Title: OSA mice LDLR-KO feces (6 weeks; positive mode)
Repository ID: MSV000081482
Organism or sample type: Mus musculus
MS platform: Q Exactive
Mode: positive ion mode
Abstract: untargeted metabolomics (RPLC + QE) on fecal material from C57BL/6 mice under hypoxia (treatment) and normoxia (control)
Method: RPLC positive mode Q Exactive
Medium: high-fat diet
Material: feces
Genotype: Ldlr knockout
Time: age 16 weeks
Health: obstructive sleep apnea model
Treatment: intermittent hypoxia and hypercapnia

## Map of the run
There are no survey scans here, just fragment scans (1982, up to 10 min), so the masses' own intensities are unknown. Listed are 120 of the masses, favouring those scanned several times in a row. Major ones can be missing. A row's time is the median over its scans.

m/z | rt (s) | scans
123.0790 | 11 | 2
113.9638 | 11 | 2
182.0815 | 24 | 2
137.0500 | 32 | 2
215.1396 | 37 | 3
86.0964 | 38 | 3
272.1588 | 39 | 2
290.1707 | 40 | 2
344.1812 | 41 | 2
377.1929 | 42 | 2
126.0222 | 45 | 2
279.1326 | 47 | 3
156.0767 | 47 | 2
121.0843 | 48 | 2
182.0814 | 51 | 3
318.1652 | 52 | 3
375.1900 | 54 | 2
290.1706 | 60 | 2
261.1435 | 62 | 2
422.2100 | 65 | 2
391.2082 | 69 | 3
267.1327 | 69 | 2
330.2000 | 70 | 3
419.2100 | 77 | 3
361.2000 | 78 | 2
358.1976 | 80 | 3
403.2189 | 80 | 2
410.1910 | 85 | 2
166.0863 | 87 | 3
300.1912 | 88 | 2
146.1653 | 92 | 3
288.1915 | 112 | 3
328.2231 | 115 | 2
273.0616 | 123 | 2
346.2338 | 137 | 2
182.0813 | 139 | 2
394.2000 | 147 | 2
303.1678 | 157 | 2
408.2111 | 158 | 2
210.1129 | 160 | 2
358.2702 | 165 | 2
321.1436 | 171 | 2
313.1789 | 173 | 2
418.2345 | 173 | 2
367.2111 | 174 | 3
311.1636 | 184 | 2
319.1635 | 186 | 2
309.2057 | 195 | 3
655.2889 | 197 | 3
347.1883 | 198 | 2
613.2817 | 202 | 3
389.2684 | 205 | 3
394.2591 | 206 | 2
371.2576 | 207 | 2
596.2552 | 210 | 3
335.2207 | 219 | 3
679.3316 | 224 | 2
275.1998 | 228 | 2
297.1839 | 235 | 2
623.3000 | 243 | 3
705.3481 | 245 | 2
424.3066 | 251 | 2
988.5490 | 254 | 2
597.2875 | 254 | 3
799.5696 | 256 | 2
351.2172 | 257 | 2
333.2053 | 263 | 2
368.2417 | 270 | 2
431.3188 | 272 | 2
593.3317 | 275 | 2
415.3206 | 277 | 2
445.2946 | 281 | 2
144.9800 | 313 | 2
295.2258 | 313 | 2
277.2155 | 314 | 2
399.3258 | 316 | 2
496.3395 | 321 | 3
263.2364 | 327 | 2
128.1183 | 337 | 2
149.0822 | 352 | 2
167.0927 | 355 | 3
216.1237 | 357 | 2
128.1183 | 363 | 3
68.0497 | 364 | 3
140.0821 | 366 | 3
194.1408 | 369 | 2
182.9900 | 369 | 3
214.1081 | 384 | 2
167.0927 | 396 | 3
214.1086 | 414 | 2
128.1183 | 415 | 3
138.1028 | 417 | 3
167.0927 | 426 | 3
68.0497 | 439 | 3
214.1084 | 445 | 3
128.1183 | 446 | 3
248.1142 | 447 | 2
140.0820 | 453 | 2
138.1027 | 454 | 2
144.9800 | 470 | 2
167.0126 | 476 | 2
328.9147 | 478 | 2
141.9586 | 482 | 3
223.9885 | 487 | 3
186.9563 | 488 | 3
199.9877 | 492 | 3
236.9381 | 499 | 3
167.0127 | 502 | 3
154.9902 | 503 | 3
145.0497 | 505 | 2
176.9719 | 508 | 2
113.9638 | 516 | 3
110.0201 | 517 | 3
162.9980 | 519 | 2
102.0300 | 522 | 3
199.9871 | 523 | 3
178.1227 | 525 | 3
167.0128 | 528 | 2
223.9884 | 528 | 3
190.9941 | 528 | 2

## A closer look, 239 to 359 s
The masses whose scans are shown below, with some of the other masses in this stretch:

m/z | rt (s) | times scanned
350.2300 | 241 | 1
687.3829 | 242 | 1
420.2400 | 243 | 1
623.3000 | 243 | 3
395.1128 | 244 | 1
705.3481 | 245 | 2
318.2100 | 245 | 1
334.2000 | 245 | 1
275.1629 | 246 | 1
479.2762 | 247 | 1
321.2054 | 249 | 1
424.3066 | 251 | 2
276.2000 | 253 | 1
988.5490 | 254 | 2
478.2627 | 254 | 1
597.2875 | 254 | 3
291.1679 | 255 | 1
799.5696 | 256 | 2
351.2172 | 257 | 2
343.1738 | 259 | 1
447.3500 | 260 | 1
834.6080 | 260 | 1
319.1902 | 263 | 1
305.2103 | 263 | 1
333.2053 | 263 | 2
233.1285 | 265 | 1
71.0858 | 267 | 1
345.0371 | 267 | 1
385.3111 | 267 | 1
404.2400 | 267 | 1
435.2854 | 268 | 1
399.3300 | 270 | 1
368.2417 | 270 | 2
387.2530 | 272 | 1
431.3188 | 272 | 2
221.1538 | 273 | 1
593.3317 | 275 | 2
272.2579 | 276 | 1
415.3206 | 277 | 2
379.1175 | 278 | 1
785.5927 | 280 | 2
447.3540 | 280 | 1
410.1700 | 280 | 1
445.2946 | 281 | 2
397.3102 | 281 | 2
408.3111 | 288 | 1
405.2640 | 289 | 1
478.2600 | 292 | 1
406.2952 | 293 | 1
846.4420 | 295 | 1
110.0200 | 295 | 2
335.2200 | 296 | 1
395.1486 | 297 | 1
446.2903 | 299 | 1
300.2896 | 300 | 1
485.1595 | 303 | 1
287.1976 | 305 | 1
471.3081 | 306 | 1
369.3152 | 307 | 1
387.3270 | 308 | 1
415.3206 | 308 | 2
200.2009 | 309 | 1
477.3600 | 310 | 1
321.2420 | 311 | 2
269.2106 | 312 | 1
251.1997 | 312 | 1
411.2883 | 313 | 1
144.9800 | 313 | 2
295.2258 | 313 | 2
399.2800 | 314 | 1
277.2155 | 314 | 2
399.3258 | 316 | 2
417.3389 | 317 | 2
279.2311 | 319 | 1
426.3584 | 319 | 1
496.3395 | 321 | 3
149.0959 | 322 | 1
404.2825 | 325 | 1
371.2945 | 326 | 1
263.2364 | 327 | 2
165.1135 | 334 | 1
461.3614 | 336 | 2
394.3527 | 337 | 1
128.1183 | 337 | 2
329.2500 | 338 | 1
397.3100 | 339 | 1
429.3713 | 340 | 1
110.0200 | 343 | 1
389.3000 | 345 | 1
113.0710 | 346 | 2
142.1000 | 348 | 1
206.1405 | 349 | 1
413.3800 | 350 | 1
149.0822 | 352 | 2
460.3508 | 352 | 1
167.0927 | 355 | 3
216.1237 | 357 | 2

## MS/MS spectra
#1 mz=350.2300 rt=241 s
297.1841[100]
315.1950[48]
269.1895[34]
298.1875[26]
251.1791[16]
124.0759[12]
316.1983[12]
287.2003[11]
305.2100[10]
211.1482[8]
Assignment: Fragments: 315.1950 C20H27O3+, 297.1841 C20H25O2+, 269.1895 C19H25O+, 251.1791 C19H23+. Likely formula C20H28O4 ([M+NH4]+, ion C20H32NO4+).
Structure candidates for C20H28O4 [M+NH4]+, most likely first: CC(C)(O)c1ccc2c(c1)C(O)CC1C(C)(C(=O)O)CCCC21C: 0.05; C=C1C(O)CCC2(CO)CCC34C(=O)OC(CC3C)C3CC1C2C34: 0.03; 7beta,12alpha-Dihydroxykaurenolide, C=C1CC23CC1C(O)CC2C1(C)CCCC2(C)C(=O)OC(C21)C3O: 0.03; other: 0.89

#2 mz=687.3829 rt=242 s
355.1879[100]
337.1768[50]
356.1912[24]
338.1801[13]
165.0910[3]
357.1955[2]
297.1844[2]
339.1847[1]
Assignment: Appears at about the same time as scan 1, and together they fit one molecule, C20H28O4, as [M+NH4]+ there and [2M+Na]+ here. That would make the ion C40H56NaO8+.

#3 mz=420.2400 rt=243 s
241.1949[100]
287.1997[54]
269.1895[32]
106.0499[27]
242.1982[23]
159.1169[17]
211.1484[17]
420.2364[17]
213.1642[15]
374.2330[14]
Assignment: Assigned product ions: 287.1997 C19H27O2+, 269.1895 C19H25O+, 241.1949 C18H25+, 106.0499 C3H8NO3+. Likely formula C23H33NO6 ([M+H]+, ion C23H34NO6+).

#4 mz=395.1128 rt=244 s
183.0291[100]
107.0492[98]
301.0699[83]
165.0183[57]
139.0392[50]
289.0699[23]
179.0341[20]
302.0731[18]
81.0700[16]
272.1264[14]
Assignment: Assigned product ions: 301.0699 C16H13O6+, 183.0291 C8H7O5+, 165.0183 C8H5O4+, 107.0492 C7H7O+. Likely formula C22H18O7 ([M+H]+, ion C22H19O7+). Class: Diarylheptanoids.
Structure candidates for C22H18O7 [M+H]+, most likely first: Gericudranin E, O=C1c2c(cc(O)c(Cc3ccc(O)cc3)c2O)OC(c2ccc(O)cc2)C1O: 0.09; O=C1c2c(O)cc(O)c(Cc3ccccc3O)c2OC(c2ccc(O)cc2)C1O (in silico): 0.05; O=C1c2c(cc(O)c(Cc3ccccc3O)c2O)OC(c2ccc(O)cc2)C1O (in silico): 0.03; other: 0.83

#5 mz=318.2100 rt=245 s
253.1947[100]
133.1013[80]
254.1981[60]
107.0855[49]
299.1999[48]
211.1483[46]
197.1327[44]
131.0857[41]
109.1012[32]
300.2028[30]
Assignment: Low-mass fragments fit 109.1012 C8H13+, 107.0855 C8H11+.

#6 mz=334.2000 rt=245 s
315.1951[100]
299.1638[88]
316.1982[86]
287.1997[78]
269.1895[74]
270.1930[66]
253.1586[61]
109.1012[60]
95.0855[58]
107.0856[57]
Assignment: Mass differences fit H2O + NH3 to 299.1638. Low-mass fragments fit 109.1012 C8H13+, 107.0856 C8H11+, 95.0855 C7H11+.

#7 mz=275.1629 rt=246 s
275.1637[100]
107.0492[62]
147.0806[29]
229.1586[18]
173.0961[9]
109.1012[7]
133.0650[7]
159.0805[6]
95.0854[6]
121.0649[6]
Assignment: Peaks explained: 229.1586 C16H21O+, 173.0961 C12H13O+, 147.0806 C10H11O+, 133.0650 C9H9O+, 109.1012 C8H13+, 107.0492 C7H7O+. [M+H]+ of C17H22O3; best candidate, uncertain: Podocarpic acid, CC1(C(=O)O)CCCC2(C)c3cc(O)ccc3CCC12.
Structure candidates for C17H22O3 [M+H]+, most likely first: Podocarpic acid, CC1(C(=O)O)CCCC2(C)c3cc(O)ccc3CCC12: 0.53; 13-Hydroxy-8,11,13-podocarpatrien-18-oic acid, CC1(C(=O)O)CCCC2(C)c3ccc(O)cc3CCC12: 0.16; other: 0.31

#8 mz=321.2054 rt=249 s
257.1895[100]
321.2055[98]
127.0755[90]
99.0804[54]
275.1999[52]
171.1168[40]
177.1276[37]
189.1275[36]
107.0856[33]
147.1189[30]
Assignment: Assigned ions: 257.1895 C18H25O+, 127.0755 C7H11O2+. Likely formula C19H28O4 ([M+H]+, ion C19H29O4+).

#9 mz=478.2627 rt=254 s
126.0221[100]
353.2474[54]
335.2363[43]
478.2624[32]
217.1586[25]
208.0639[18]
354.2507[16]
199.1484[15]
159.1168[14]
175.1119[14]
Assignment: Fragments: 353.2474 C24H33O2+, 335.2363 C24H31O+, 126.0221 C2H8NO3S+. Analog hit: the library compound | CC(CCC(=O)NCCS(=O)(=O)O)C1CCC2C3C=CC4CC(=O)CCC4(C)C3CC(O)C12C | [M+H]+ | delta -18.0106 | -H2O. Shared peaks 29, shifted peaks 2. That gives C26H40NO5S+. Treat the relationship as a lead only.

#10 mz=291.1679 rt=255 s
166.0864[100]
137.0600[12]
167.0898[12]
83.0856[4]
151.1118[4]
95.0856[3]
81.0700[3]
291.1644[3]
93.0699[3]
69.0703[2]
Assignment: Fragment formulas: 166.0864 C9H12NO2+, 137.0600 C8H9O2+. Best ion formula, uncertain: C16H23N2O3+.
Structure candidates for C16H22N2O3 [M+H]+, most likely first: 3-[N-(cyclohexylcarbamoyl)anilino]propanoic acid, O=C(O)CCN(C(=O)NC1CCCCC1)c1ccccc1: 0.07; 3-[N-(cyclopentylmethylcarbamoyl)anilino]propanoic acid, O=C(O)CCN(C(=O)NCC1CCCC1)c1ccccc1: 0.04; other: 0.89

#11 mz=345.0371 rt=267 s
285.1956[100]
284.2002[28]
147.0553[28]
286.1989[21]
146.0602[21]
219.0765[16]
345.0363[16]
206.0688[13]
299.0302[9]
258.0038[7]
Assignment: Likely calcium adduct ion: CaC12H14N2O6Na+.

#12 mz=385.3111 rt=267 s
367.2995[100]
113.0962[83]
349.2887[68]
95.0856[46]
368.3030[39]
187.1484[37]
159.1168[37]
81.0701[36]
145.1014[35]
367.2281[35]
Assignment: Fragment formulas: 367.2995 C26H39O+, 349.2887 C26H37+, 113.0962 C7H13O+. Ion formula C26H41O2+; adduct and structure open.
Structure candidates for C26H44O4 [M+H-2H2O]+, most likely first: CCC(=O)CCC(C)C1CCC2C3C(O)CC4CC(O)CCC4(C)C3CC(O)C12C: 0.42; CCC(=O)CCC(C)C1CCC2C3CC(O)C4CC(O)CCC4(C)C3CC(O)C12C: 0.05; CC(=O)CCC(C)C1CCC2C3C(O)CC4(C)CC(O)CCC4(C)C3CC(O)C12C: 0.04; CCC(=O)CCC(C)C1CCC2C3CC(O)C4(O)CC(O)CCC4(C)C3CCC12C (in silico): 0.03; other: 0.46

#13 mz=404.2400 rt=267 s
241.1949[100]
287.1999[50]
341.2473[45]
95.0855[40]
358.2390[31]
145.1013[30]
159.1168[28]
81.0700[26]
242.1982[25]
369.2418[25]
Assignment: Fragment formulas: 287.1999 C19H27O2+, 241.1949 C18H25+. Likely formula C23H33NO5 ([M+H]+, ion C23H34NO5+).

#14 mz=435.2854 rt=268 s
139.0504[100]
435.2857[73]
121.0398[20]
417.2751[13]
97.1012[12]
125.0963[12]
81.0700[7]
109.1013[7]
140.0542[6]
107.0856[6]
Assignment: Fragments: 139.0504 C6H7N2O2+, 121.0398 C6H5N2O+. Likely formula C24H38N2O5 ([M+H]+, ion C24H39N2O5+).

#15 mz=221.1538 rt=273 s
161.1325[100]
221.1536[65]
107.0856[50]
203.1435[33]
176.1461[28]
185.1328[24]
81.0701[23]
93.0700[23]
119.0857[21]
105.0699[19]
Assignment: Fragments: 161.1325 C12H17+, 107.0856 C8H11+. Ion formula C14H21O2+; adduct and structure open.

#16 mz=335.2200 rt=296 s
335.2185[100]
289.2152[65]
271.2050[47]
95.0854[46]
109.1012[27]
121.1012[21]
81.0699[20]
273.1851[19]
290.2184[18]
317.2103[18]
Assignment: Losses: H2O (water) to 317.2103, CH2O2 (formic acid (or H2O + CO)) to 289.2152. [M+H]+ of C20H30O4; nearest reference C=CC1(C)CC(O)C2(CCC3C(C)(C(=O)O)CCCC3(C)C2=O)C1, or a close isomer.

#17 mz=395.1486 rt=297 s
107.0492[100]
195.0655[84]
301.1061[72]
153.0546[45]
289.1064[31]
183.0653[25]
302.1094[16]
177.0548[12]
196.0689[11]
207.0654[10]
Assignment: Assigned ions: 301.1061 C17H17O5+, 195.0655 C10H11O4+, 107.0492 C7H7O+. Likely formula C23H22O6 ([M+H]+, ion C23H23O6+). Class: Diarylheptanoids.
Structure candidates for C23H22O6 [M+H]+, most likely first: COc1cc(O)c(Cc2ccccc2O)c(O)c1C(=O)CCc1ccc(O)cc1: 0.47; other: 0.53

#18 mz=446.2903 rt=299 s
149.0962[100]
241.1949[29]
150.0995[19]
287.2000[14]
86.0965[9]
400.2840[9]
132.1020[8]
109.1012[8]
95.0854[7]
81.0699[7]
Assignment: Fragment formulas: 400.2840 C25H38NO3+, 287.2000 C19H27O2+, 241.1949 C18H25+, 149.0962 C10H13O+, 132.1020 C6H14NO2+, 86.0965 C5H12N+. Ion formula C26H40NO5+; adduct and structure open.

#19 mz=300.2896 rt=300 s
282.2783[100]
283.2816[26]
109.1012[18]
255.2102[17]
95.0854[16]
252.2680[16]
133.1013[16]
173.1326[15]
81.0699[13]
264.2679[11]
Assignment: Fragment formulas: 282.2783 C18H36NO+, 264.2679 C18H34N+, 252.2680 C17H34N+, 109.1012 C8H13+, 95.0854 C7H11+, 81.0699 C6H9+. Tentative: SPB 18:1;O2 (C18H37NO2, [M+H]+).

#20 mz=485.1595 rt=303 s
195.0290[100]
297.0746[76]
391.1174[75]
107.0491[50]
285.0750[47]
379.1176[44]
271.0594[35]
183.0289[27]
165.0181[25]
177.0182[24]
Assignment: Fragments: 391.1174 C23H19O6+, 297.0746 C17H13O5+, 195.0290 C9H7O5+, 107.0491 C7H7O+. Likely formula C29H24O7 ([M+H]+, ion C29H25O7+).

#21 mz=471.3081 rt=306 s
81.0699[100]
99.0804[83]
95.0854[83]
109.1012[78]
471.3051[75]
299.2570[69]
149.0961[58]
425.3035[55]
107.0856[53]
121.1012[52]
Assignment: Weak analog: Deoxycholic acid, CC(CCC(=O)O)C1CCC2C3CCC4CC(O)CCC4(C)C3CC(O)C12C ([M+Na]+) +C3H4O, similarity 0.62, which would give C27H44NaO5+. Mass differences fit CH2O2 to 425.3035. Low-mass fragments fit 121.1012 C9H13+, 109.1012 C8H13+, 107.0856 C8H11+, 95.0854 C7H11+, 81.0699 C6H9+.

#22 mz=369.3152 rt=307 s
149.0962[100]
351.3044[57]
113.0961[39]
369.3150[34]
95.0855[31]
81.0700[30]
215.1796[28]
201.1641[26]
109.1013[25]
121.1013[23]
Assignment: Assigned ions: 351.3044 C26H39+, 215.1796 C16H23+, 149.0962 C10H13O+, 113.0961 C7H13O+, 95.0855 C7H11+, 81.0700 C6H9+. Ion formula C26H41O+; adduct and structure open. Class: Steroids and steroid derivatives.

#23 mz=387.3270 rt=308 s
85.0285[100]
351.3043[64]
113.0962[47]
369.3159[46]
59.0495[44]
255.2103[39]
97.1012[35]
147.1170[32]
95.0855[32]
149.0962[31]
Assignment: Best ion formula, uncertain: C26H43O2+. Another ion of the same compound would help confirm this.

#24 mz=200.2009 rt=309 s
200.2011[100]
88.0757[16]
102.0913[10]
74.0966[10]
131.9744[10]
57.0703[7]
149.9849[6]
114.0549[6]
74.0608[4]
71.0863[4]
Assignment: Peaks explained: 102.0913 C5H12NO+, 88.0757 C4H10NO+. Likely formula C12H25NO ([M+H]+, ion C12H26NO+).

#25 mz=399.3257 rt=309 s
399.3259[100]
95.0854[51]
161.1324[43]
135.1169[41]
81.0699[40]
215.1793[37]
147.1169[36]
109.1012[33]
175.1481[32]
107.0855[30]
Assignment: Fragment formulas: 161.1324 C12H17+, 135.1169 C10H15+, 95.0854 C7H11+, 81.0699 C6H9+. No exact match. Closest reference: ChenoDeoxyCholic acid, CC(CCC(=O)O)C1CCC2C3C(O)CC4CC(O)CCC4(C)C3CCC12C ([M+H-2H2O]+ 357.2788), shifted by +42.0470 (+C3H6). 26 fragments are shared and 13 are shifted. Ion formula C27H43O2+.

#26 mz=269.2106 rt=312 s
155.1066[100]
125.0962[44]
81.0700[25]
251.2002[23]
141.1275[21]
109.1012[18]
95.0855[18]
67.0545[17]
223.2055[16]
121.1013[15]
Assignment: Peaks explained: 155.1066 C9H15O2+, 125.0962 C8H13O+, 81.0700 C6H9+. A weak lead: FA 16:2;O, C16H28O3, [M+H]+.

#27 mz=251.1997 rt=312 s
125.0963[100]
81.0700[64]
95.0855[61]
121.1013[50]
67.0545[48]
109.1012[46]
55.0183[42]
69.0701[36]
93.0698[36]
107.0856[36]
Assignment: Elutes with scan 26, and the two masses fit one molecule, C16H28O3, as [M+H]+ there and [M+H-H2O]+ here. So this ion is probably C16H27O2+.

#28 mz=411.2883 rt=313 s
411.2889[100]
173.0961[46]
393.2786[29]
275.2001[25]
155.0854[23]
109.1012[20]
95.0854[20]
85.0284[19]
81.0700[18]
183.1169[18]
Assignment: Assigned ions: 393.2786 C27H37O2+, 275.2001 C18H27O2+, 173.0961 C12H13O+, 155.0854 C12H11+, 109.1012 C8H13+, 95.0854 C7H11+. The ion is best explained as C27H39O3+.

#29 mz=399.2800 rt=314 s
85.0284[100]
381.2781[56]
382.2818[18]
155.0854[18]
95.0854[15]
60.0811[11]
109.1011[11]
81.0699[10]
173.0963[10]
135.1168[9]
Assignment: Low-mass fragments fit 155.0854 C12H11+, 109.1011 C8H13+, 95.0854 C7H11+, 85.0284 C4H5O2+, 60.0811 C3H10N+. Commonly read as 85.0284 (the acylcarnitine marker), though other structures fit.

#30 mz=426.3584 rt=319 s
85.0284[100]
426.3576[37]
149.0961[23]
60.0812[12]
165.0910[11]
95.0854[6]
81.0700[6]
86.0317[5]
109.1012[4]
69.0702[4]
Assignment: Peaks explained: 149.0961 C10H13O+, 85.0284 C4H5O2+. Level 3: CAR 18:1 | C25H47NO4 | [M+H]+.

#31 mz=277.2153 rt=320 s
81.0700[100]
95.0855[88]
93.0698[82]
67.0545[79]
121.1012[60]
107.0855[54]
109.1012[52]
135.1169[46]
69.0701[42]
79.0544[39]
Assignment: Assigned ions: 95.0855 C7H11+, 93.0698 C7H9+, 81.0700 C6H9+, 67.0545 C5H7+. [M+H]+ of FA 18:4, C18H28O2; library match, given at the level the spectrum supports.

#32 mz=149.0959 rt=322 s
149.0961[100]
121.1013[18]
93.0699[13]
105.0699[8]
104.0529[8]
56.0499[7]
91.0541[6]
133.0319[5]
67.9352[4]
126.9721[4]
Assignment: Assigned ions: 121.1013 C9H13+, 105.0699 C8H9+, 93.0699 C7H9+, 91.0541 C7H7+. Best ion formula, uncertain: C10H13O+. May be an in-source fragment.

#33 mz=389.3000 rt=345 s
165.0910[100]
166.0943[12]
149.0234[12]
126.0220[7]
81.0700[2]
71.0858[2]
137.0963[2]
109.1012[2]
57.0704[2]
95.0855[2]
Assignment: Ranked ion formulas (unconfirmed): C20H41N2O5+, score 0.66. Top candidate: [M+H]+ of C20H40N2O5. Assuming C20H41N2O5+: fragment formulas: 165.0910 C10H13O2+, 149.0234 C8H5O3+.

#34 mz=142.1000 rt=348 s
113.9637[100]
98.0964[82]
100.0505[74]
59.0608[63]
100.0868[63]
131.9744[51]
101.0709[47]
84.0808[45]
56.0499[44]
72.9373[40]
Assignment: Not annotated.

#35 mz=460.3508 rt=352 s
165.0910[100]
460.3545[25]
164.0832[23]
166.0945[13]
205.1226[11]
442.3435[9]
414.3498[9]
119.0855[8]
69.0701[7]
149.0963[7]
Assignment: Ion formula C29H47O4+; adduct and structure open. What was isolated is the M+1 isotope of that ion.

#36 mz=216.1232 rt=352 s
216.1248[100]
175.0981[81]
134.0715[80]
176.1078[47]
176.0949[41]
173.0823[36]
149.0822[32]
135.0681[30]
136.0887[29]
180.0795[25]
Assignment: Best ion formula, uncertain: C11H14N5+. This scan alone may not settle the call.

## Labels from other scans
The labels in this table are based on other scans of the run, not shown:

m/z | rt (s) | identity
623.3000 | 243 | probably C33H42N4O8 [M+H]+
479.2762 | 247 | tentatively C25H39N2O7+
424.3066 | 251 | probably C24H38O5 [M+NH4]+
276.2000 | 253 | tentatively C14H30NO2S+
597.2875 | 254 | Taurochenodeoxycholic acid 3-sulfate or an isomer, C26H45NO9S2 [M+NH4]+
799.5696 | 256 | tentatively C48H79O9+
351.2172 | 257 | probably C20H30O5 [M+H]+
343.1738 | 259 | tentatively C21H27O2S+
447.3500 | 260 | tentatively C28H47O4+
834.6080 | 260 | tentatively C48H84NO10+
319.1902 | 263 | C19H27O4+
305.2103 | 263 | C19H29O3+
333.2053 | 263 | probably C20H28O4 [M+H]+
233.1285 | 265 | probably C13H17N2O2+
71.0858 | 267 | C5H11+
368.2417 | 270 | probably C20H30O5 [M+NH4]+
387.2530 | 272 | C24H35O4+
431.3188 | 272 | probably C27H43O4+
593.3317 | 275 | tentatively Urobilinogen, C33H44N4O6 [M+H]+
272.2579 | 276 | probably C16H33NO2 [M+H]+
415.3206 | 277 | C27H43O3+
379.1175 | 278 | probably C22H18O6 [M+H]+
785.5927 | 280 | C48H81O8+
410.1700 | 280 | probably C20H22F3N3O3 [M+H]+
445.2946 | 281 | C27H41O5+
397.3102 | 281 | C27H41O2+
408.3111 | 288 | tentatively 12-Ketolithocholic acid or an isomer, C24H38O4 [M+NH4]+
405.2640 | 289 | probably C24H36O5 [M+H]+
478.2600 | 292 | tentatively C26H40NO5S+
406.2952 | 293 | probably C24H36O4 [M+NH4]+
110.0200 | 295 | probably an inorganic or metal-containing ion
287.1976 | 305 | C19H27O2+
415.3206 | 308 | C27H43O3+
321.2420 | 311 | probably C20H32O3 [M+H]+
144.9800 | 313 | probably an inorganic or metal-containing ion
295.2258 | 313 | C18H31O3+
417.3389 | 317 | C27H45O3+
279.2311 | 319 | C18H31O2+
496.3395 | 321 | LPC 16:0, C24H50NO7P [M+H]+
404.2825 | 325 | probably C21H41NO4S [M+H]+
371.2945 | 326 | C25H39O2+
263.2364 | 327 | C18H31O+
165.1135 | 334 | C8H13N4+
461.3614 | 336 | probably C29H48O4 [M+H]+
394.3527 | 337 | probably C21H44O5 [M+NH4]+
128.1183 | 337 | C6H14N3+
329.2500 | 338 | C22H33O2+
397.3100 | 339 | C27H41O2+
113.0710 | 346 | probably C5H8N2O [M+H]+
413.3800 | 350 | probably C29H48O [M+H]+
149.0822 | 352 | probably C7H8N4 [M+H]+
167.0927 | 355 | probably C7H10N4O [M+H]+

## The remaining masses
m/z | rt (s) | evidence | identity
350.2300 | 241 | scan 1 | probably C20H28O4 [M+NH4]+
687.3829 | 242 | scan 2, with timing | probably [2M+Na]+ of the molecule that gives 350.2300 (C20H28O4)
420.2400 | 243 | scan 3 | probably C23H33NO6 [M+H]+
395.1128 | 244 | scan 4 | probably C22H18O7 [M+H]+
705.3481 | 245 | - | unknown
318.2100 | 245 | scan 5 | unknown
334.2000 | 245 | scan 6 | unknown
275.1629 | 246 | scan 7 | tentatively Podocarpic acid, C17H22O3 [M+H]+
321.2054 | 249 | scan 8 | probably C19H28O4 [M+H]+
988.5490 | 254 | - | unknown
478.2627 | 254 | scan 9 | C26H40NO5S+
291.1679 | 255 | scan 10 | tentatively C16H23N2O3+
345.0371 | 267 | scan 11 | probably a calcium adduct ion
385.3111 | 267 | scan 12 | C26H41O2+
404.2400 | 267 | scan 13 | probably C23H33NO5 [M+H]+
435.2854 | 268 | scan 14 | probably C24H38N2O5 [M+H]+
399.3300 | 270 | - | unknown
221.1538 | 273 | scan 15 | C14H21O2+
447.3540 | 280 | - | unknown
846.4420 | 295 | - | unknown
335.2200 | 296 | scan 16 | tentatively C=CC1(C)CC(O)C2(CCC3C(C)(C(=O)O)CCCC3(C)C2=O)C1 or an isomer, C20H30O4 [M+H]+
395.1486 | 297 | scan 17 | probably C23H22O6 [M+H]+
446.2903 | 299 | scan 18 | C26H40NO5+
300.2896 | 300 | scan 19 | tentatively SPB 18:1;O2 or an isomer, C18H37NO2 [M+H]+
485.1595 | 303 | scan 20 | probably C29H24O7 [M+H]+
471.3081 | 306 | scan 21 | unknown
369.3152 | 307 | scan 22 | C26H41O+
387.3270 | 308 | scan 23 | tentatively C26H43O2+
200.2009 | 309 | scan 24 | probably C12H25NO [M+H]+
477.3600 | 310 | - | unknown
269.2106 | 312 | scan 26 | tentatively FA 16:2;O, C16H28O3 [M+H]+
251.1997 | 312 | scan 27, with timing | probably [M+H-H2O]+ of the molecule that gives 269.2106 (tentatively FA 16:2;O)
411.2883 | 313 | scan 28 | C27H39O3+
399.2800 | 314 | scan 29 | unknown
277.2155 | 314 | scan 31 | putatively FA 18:4, C18H28O2 [M+H]+
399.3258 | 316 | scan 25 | C27H43O2+
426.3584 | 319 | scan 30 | CAR 18:1, C25H47NO4 [M+H]+
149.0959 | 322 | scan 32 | tentatively C10H13O+
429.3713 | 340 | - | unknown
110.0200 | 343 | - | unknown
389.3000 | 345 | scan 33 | unknown
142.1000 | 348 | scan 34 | unknown
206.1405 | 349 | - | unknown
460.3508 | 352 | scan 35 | perhaps an isotope peak of C29H47O4+
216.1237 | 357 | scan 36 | tentatively C11H14N5+

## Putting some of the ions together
- At 241 s, 2 masses probably come from one molecule, C20H28O4: 350.2300 [M+NH4]+ and 687.3829 [2M+Na]+.
- At 312 s, 2 masses probably come from one molecule, tentatively FA 16:2;O (C16H28O3): 269.2106 [M+H]+ and 251.1997 [M+H-H2O]+.